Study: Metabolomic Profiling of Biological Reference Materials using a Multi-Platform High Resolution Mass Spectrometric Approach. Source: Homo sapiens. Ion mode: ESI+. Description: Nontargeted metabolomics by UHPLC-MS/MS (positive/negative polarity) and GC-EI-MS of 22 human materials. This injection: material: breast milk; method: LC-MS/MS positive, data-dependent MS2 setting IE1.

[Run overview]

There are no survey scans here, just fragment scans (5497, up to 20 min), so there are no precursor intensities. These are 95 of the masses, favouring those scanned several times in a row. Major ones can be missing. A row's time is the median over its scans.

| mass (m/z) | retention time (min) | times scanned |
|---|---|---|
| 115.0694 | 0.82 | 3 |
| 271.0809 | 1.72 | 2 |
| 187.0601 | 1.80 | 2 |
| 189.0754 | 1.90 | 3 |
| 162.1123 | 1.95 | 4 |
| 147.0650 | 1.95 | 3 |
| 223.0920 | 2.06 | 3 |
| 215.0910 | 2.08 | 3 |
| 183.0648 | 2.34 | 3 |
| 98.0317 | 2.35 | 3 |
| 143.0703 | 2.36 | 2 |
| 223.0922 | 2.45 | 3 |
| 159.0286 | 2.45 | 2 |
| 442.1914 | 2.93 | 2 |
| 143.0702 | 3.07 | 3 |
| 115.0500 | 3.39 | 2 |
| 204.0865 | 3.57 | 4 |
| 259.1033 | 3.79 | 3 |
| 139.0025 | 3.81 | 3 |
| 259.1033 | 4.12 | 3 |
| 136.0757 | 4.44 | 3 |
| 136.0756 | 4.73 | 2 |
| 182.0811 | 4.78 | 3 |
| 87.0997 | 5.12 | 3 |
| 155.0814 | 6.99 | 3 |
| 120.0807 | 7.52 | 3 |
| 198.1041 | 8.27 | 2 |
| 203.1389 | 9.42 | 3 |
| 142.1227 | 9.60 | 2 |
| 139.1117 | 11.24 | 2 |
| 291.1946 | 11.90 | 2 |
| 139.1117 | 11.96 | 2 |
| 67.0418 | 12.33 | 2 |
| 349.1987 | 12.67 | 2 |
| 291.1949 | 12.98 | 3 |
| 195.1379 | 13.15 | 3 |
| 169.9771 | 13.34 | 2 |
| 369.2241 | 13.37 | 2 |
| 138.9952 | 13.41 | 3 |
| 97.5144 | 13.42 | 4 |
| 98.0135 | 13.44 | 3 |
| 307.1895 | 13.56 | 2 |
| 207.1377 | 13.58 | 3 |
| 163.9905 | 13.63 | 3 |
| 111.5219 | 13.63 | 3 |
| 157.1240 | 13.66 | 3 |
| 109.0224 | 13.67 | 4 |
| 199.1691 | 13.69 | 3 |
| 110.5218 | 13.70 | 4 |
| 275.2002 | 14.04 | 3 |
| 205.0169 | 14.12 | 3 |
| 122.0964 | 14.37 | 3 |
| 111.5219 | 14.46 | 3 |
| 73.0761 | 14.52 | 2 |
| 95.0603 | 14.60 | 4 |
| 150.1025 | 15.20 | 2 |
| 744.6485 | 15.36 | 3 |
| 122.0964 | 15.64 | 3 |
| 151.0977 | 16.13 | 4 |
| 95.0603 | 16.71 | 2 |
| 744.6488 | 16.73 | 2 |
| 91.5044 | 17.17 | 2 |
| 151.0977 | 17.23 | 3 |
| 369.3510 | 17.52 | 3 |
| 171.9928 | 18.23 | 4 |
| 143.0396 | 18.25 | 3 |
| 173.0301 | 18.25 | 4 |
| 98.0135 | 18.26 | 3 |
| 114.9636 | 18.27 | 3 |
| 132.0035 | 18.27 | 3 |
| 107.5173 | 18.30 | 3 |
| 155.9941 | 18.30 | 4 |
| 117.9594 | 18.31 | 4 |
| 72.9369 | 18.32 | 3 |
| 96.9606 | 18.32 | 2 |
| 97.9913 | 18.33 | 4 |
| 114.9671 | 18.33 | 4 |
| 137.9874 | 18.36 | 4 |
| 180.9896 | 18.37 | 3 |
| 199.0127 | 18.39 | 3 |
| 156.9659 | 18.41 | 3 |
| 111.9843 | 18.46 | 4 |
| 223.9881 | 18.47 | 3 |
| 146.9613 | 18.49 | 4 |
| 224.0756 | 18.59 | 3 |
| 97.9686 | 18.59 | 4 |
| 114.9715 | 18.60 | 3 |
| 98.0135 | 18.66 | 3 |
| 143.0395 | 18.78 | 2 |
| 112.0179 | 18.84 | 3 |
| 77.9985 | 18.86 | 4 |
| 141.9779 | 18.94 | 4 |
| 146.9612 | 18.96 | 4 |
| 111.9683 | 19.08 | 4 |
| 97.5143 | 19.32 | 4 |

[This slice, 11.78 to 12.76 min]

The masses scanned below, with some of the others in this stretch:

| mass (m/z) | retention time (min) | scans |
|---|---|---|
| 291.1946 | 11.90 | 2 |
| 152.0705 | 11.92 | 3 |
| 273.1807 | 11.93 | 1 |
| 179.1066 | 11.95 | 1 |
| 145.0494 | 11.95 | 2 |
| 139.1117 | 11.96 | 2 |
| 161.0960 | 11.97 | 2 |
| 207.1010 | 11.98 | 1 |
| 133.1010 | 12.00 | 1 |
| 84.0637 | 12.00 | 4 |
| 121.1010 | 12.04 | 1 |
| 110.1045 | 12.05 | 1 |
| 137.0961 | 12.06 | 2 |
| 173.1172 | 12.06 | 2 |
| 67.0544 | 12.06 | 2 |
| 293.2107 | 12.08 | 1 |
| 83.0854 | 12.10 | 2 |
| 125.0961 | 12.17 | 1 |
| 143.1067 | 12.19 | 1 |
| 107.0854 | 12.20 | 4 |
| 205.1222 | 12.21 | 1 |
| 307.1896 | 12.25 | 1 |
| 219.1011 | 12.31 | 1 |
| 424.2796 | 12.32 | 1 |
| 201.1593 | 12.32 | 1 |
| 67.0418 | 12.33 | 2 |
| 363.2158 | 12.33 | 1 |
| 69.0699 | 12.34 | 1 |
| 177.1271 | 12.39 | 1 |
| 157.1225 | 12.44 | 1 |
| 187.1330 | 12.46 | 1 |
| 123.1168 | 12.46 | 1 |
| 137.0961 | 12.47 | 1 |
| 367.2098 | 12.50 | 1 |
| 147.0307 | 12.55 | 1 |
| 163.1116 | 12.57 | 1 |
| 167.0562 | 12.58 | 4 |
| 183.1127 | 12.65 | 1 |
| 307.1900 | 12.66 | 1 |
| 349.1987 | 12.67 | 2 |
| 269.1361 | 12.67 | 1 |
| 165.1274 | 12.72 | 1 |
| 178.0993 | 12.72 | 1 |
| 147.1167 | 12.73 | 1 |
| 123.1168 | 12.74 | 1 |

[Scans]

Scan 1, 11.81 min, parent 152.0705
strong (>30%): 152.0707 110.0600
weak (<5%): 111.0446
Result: Composition C8H10NO2+; not identified further.
Peaks:
m/z 110.0600 C6H8NO+ (C2H2O lost)
m/z 111.0446 C6H7O2+ (C2H3N lost)
m/z 152.0707 C8H10NO2+ (precursor)

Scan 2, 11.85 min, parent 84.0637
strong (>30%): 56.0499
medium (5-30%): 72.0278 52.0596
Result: Likely formula C4H6N2 ([M+H]+, ion C4H7N2+). What was isolated is the M+1 isotope of that ion.

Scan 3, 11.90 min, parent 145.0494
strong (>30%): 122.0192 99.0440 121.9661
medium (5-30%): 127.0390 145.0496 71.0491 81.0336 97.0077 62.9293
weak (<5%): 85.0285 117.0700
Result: Composition C6H9O4+; not identified further. Much of the strong signal is not assigned to this ion.

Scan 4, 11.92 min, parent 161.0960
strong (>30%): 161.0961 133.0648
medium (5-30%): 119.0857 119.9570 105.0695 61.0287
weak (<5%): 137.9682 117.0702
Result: Composition C11H13O+; not identified further.
Peaks:
m/z 105.0695 C8H9+ (C3H4O lost)
m/z 117.0702 C9H9+ (C2H4O lost)
m/z 119.0857 C9H11+ (C2H2O lost)
m/z 133.0648 C9H9O+ (C2H4 lost)
m/z 161.0961 C11H13O+ (precursor)
Structure candidates for C11H14O2 [M+H-H2O]+, most likely first:
Ethyl 3-phenylpropionate, CCOC(=O)CCc1ccccc1, p=26%
none of these, p=74%

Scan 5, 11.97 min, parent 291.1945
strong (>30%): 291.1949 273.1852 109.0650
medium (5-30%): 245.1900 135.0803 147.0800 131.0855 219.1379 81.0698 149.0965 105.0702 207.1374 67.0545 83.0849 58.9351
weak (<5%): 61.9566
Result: Composition C18H27O3+; not identified further.
Peaks:
m/z 67.0545 C5H7+
m/z 81.0698 C6H9+
m/z 83.0849 C6H11+
m/z 105.0702 C8H9+
m/z 109.0650 C7H9O+
m/z 131.0855 C10H11+
m/z 135.0803 C9H11O+
m/z 147.0800 C10H11O+
m/z 149.0965 C10H13O+
m/z 207.1374 C13H19O2+ (C5H8O lost)
m/z 219.1379 C14H19O2+ (C4H8O lost)
m/z 245.1900 C17H25O+ (CH2O2 lost)
m/z 273.1852 C18H25O2+ (H2O lost)
m/z 291.1949 C18H27O3+ (precursor)

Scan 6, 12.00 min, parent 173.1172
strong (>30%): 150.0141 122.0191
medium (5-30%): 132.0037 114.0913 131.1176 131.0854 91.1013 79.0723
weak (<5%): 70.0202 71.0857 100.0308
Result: Tentative composition C9H17O3+. The call may need more than this one scan. Much of the strong signal is not assigned to this ion.

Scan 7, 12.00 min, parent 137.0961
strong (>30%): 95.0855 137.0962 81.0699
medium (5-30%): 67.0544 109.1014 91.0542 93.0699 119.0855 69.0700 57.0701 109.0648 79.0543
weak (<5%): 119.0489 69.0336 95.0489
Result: Composition C9H13O+; not identified further.
Peaks:
m/z 57.0701 C4H9+ (C5H4O lost)
m/z 67.0544 C5H7+ (C4H6O lost)
m/z 69.0336 C4H5O+ (C5H8 lost)
m/z 69.0700 C5H9+ (C4H4O lost)
m/z 79.0543 C6H7+ (C3H6O lost)
m/z 81.0699 C6H9+ (C3H4O lost)
m/z 91.0542 C7H7+ (C2H6O lost)
m/z 93.0699 C7H9+ (C2H4O lost)
m/z 95.0489 C6H7O+ (C3H6 lost)
m/z 95.0855 C7H11+ (C2H2O lost)
m/z 109.0648 C7H9O+ (C2H4 lost)
m/z 109.1014 C8H13+ (CO lost)
m/z 119.0855 C9H11+ (H2O lost)
m/z 137.0962 C9H13O+ (precursor)
Structure candidates for C9H12O [M+H]+, most likely first:
4-Ethyl-2-methylphenol, CCc1ccc(O)c(C)c1, p=5%
2-Ethyl-6-methylphenol, CCc1cccc(C)c1O, p=4%
Cc1ccc(C(C)O)cc1, p=4%
2-Ethyl-4-methylphenol, CCc1cc(C)ccc1O, p=3%
none of these, p=84%

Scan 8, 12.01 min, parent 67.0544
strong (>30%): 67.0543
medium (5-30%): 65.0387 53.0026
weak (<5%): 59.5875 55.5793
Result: Tentative composition C5H7+. May be an in-source fragment.

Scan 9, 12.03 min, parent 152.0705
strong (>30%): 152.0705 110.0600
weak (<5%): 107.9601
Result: Composition C8H10NO2+; not identified further.
Peaks:
m/z 110.0600 C6H8NO+ (C2H2O lost)
m/z 152.0705 C8H10NO2+ (precursor)

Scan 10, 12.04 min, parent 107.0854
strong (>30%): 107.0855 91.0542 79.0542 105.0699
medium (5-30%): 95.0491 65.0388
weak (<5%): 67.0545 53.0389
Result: Composition C8H11+; not identified further.
Peaks:
m/z 53.0389 C4H5+ (C4H6 lost)
m/z 65.0388 C5H5+ (C3H6 lost)
m/z 67.0545 C5H7+ (C3H4 lost)
m/z 79.0542 C6H7+ (C2H4 lost)
m/z 91.0542 C7H7+ (CH4 lost)
m/z 107.0855 C8H11+ (precursor)

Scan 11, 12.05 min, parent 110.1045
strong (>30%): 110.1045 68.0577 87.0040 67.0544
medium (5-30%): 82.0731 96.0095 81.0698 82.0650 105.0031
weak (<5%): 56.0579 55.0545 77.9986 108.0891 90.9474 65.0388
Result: Composition C8H13+; not identified further. What was isolated is the M+1 isotope of that ion.

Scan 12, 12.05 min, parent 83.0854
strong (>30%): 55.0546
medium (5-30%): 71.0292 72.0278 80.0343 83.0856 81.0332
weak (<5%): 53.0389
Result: Composition C6H11+; not identified further.
Peaks:
m/z 53.0389 C4H5+ (C2H6 lost)
m/z 55.0546 C4H7+ (C2H4 lost)
m/z 83.0856 C6H11+ (precursor)
Structure candidates for C6H12O [M+H-H2O]+, most likely first:
3-Hexen-1-ol, CCC=CCCO, p=10%
1-hexen-3-ol, C=CC(O)CCC, p=8%
Cyclohexanol, OC1CCCCC1, p=6%
none of these, p=76%

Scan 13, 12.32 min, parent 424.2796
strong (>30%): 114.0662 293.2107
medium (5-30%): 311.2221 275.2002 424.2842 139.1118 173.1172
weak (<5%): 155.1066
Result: Formula candidates: C22H38N3O5+ 0.72. If right, neutral C22H37N3O5, [M+H]+. If C22H38N3O5+: peaks explained: 311.2221 C18H31O4+, 293.2107 C18H29O3+, 275.2002 C18H27O2+, 173.1172 C9H17O3+, 155.1066 C9H15O2+, 139.1118 C9H15O+, 114.0662 C4H8N3O+.

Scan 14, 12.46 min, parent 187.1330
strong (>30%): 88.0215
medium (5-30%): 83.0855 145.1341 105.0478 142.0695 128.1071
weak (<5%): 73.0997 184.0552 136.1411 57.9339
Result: Low-mass fragments fit 145.1341 C7H17N2O+, 128.1071 C7H14NO+, 83.0855 C6H11+.

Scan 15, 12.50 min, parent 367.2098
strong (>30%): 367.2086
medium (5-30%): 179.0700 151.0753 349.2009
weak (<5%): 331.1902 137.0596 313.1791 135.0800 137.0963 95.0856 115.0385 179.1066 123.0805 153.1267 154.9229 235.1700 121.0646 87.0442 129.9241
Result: Tentative composition C18H32NaO6+. This scan alone may not settle the call.
Peaks:
m/z 87.0442 C4H7O2+
m/z 95.0856 C7H11+
m/z 115.0385 C5H7O3+
m/z 121.0646 C8H9O+
m/z 123.0805 C8H11O+
m/z 135.0800 C9H11O+
m/z 137.0596 C8H9O2+
m/z 137.0963 C9H13O+
m/z 151.0753 C9H11O2+
m/z 153.1267 C10H17O+
m/z 179.0700 C10H11O3+
m/z 179.1066 C11H15O2+
m/z 235.1700 C15H23O2+
m/z 367.2086 C18H32NaO6+ (precursor)

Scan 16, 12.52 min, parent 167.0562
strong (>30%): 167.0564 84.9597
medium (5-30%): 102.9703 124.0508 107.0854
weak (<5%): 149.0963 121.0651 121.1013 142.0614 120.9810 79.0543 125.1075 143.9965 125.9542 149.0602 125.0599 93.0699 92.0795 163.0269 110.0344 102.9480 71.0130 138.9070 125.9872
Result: Tentative composition C6H7N4O2+.

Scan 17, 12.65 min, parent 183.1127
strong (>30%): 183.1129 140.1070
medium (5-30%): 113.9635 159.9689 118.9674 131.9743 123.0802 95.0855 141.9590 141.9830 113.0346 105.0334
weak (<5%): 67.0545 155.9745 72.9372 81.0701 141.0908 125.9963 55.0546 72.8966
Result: Tentative composition C9H15N2O2+.

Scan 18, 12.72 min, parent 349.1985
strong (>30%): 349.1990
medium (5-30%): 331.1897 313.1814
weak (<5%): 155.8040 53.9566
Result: Tentative composition C18H30NaO5+. Another ion of the same compound would help confirm this.

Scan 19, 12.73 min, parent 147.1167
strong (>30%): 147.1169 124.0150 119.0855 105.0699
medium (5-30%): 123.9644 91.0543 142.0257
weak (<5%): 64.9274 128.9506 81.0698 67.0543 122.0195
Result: Composition C11H15+; not identified further. Another ion of the same compound would help confirm this.

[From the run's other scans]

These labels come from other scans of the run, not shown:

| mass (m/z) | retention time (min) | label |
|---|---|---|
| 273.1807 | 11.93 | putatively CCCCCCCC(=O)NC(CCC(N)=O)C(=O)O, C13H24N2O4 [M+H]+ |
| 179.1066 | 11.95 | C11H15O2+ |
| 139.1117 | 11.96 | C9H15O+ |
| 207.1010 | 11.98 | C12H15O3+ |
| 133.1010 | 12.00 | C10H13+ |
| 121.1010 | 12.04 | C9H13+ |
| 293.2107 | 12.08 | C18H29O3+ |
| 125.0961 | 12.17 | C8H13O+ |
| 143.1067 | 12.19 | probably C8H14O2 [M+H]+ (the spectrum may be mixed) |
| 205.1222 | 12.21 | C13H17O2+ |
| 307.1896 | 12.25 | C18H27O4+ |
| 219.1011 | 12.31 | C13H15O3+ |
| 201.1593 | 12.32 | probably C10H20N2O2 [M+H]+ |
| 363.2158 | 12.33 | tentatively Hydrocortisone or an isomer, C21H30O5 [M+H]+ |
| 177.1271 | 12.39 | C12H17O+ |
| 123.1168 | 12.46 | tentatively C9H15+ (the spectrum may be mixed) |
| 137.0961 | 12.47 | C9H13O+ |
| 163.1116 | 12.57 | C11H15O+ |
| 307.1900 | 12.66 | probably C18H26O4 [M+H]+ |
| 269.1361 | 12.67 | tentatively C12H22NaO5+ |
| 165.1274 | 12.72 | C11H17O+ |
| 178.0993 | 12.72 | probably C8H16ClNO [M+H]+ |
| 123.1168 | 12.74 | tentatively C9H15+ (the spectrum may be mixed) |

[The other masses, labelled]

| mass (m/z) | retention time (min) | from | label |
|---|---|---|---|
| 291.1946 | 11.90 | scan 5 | C18H27O3+ |
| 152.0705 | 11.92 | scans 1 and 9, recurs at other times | C8H10NO2+ (perhaps background, or a peak's tail) |
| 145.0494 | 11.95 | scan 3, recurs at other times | probably C6H9O4+ (the spectrum may be mixed) (perhaps background, or a peak's tail) |
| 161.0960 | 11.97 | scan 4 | C11H13O+ |
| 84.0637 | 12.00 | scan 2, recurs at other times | perhaps an isotope peak of C4H7N2+ (perhaps background, or a peak's tail) |
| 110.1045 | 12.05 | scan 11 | perhaps an isotope peak of C8H13+ |
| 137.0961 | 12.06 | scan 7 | C9H13O+ |
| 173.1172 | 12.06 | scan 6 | tentatively C9H17O3+ (the spectrum may be mixed) |
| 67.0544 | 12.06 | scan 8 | tentatively C5H7+ |
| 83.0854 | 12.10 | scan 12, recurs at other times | C6H11+ (perhaps background, or a peak's tail) |
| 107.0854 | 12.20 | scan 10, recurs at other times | C8H11+ (perhaps background, or a peak's tail) |
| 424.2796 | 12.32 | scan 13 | unassigned |
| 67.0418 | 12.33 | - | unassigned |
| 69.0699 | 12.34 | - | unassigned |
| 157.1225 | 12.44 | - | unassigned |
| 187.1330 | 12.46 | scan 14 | unassigned |
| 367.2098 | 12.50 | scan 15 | tentatively C18H32NaO6+ |
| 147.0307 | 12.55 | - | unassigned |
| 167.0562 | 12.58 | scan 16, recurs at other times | tentatively C6H7N4O2+ (perhaps background, or a peak's tail) |
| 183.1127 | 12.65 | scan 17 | tentatively C9H15N2O2+ |
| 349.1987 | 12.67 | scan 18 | tentatively C18H30NaO5+ |
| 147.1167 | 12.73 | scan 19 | probably C11H15+ |